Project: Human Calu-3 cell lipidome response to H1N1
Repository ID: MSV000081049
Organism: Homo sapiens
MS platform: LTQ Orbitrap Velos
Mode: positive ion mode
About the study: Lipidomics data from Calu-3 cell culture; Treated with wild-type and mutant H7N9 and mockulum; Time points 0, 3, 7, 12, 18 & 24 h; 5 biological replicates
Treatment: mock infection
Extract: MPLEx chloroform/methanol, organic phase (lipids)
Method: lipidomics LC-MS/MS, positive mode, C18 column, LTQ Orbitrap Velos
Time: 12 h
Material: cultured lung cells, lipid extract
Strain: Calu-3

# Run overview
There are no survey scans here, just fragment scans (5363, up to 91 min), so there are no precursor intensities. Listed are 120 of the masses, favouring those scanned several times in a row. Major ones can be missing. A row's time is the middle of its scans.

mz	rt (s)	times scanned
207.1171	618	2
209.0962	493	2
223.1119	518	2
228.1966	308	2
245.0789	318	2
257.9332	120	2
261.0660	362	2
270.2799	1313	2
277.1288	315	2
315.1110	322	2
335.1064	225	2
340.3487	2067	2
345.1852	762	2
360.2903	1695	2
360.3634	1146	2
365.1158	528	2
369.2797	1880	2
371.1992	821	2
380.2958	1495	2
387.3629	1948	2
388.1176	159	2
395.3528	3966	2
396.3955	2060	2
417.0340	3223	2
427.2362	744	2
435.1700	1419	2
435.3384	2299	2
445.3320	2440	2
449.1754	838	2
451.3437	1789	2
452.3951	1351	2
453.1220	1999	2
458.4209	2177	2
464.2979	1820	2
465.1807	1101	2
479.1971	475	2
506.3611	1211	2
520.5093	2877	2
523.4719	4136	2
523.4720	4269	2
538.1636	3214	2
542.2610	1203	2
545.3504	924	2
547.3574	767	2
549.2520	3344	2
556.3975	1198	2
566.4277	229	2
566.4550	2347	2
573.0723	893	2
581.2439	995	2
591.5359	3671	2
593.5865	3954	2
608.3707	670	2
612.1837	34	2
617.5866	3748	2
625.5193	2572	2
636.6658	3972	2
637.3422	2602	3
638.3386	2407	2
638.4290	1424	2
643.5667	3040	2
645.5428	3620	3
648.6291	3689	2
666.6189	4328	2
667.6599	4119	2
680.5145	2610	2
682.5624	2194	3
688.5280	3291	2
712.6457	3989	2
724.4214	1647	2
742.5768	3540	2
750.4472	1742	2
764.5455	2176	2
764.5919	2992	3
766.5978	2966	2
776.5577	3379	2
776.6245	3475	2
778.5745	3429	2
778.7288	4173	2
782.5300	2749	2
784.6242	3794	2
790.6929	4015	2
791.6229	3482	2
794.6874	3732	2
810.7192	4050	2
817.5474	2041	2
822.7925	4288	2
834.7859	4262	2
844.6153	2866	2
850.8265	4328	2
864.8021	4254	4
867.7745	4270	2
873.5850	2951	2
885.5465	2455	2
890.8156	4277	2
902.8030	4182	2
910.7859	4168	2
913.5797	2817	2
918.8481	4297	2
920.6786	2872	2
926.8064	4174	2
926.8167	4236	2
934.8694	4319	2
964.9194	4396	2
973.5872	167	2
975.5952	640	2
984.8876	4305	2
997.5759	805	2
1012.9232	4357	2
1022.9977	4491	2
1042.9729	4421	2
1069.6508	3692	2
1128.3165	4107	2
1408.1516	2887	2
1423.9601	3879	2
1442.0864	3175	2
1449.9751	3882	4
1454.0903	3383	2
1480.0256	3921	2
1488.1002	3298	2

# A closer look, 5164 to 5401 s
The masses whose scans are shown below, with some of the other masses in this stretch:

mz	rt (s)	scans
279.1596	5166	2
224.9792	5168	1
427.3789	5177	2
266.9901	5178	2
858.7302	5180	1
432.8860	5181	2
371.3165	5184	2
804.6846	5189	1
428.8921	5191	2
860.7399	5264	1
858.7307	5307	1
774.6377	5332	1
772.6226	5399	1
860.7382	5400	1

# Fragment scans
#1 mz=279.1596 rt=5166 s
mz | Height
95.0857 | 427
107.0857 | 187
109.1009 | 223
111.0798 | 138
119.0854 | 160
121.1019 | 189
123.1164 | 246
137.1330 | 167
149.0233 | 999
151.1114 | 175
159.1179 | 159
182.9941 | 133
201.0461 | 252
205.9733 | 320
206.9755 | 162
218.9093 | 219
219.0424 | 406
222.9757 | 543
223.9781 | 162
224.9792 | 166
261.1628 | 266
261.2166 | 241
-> C16H23O4+; most likely C16H22O4 as [M+H]+. No structure assigned.

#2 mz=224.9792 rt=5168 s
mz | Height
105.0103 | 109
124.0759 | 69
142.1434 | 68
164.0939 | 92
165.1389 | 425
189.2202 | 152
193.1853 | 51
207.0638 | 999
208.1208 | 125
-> Unassigned.

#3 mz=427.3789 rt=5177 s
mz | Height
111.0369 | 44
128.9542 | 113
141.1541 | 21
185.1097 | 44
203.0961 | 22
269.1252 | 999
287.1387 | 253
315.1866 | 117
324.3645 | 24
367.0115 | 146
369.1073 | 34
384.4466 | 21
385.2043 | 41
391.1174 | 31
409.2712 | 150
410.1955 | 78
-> Composition C26H51O4+; not identified further. A better scan would help confirm this. Some main peaks are unassigned, so the spectrum may be mixed.

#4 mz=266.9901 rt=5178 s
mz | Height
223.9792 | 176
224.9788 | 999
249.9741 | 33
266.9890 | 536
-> Reads as inorganic or metal-containing ion.

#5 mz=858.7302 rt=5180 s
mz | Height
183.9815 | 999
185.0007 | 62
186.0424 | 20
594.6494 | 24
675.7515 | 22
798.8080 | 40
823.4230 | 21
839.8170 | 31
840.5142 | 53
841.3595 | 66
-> Best ion formula, uncertain: C50H101NO7P+. Another ion of the same compound would help confirm this. Some main peaks are unassigned, so the spectrum may be mixed.

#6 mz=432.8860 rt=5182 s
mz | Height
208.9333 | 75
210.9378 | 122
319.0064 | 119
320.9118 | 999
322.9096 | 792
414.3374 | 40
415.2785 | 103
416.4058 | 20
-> Reads as inorganic or metal-containing ion.

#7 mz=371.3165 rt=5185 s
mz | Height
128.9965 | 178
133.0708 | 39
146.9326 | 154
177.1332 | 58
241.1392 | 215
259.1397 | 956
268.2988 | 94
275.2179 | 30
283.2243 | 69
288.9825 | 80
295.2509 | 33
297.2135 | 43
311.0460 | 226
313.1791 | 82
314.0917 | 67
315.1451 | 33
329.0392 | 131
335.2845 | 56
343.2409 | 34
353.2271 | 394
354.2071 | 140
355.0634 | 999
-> Composition C22H43O4+; not identified further. A better scan would help confirm this. Some main peaks are unassigned, so the spectrum may be mixed.

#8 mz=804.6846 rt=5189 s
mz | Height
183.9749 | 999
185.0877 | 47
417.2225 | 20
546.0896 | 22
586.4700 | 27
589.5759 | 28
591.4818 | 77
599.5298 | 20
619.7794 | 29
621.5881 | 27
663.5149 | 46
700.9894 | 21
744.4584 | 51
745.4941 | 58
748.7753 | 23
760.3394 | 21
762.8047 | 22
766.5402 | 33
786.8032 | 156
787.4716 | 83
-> Best ion formula, uncertain: C46H95NO7P+. A better scan would help confirm this.

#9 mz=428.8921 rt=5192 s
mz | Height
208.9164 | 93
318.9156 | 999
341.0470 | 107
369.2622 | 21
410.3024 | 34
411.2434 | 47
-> [M+H]+ of C9H15Cl6O4P, probably Tris(1,3-dichloro-2-propyl) phosphate, O=P(OC(CCl)CCl)(OC(CCl)CCl)OC(CCl)CCl. Class: Organic phosphoric acids and derivatives. A better scan would help confirm this.
Candidates for C9H15Cl6O4P [M+H]+, with the chance of each:
- Tris(1,3-dichloro-2-propyl) phosphate, O=P(OC(CCl)CCl)(OC(CCl)CCl)OC(CCl)CCl: 75%
- none of these: 25%

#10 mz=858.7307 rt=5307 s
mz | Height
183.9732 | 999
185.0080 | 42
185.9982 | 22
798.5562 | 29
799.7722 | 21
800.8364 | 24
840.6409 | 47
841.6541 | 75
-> Best ion formula, uncertain: C50H101NO7P+. Another ion of the same compound would help confirm this. Some main peaks are unassigned, so the spectrum may be mixed.

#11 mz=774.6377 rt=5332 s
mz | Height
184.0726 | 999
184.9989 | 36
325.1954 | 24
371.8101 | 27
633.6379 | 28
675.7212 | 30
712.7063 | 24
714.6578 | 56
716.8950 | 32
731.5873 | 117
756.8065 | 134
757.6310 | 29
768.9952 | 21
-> ether phosphatidylcholine; PC O-36:1; C44H88NO7P; [M+H]+. Only the total of carbons and double bonds is known.
Peak assignments:
- 184.0726 C5H15NO4P+

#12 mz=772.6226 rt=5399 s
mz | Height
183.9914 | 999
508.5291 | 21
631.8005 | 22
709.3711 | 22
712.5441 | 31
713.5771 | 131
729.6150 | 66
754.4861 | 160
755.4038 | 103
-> Tentatively the lipid PC 36:0 (C44H88NO8P, [M+H-H2O]+).
Peak assignments:
- 183.9914 C7H5O4P+•
- 729.6150 C43H86O6P+ (loss of HNCO)

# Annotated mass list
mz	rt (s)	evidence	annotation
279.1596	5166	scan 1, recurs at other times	probably C16H22O4 [M+H]+ (perhaps background, or a peak's tail)
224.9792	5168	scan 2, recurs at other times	no label (perhaps background, or a peak's tail)
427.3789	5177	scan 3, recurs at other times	probably C26H51O4+ (the spectrum may be mixed) (perhaps background, or a peak's tail)
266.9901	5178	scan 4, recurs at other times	probably an inorganic or metal-containing ion (perhaps background, or a peak's tail)
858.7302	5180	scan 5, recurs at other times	tentatively C50H101NO7P+ (the spectrum may be mixed) (perhaps background, or a peak's tail)
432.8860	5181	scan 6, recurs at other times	probably an inorganic or metal-containing ion (perhaps background, or a peak's tail)
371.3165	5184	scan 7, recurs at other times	probably C22H43O4+ (the spectrum may be mixed) (perhaps background, or a peak's tail)
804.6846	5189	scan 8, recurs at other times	tentatively C46H95NO7P+ (perhaps background, or a peak's tail)
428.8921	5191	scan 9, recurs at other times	likely Tris(1,3-dichloro-2-propyl) phosphate, C9H15Cl6O4P [M+H]+, usually a lab contaminant (perhaps background, or a peak's tail)
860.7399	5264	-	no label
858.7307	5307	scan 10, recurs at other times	tentatively C50H101NO7P+ (the spectrum may be mixed) (perhaps background, or a peak's tail)
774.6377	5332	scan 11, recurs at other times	PC O-36:1, C44H88NO7P [M+H]+ (perhaps background, or a peak's tail)
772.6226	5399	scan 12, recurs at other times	tentatively PC 36:0, C44H88NO8P [M+H-H2O]+ (perhaps background, or a peak's tail)
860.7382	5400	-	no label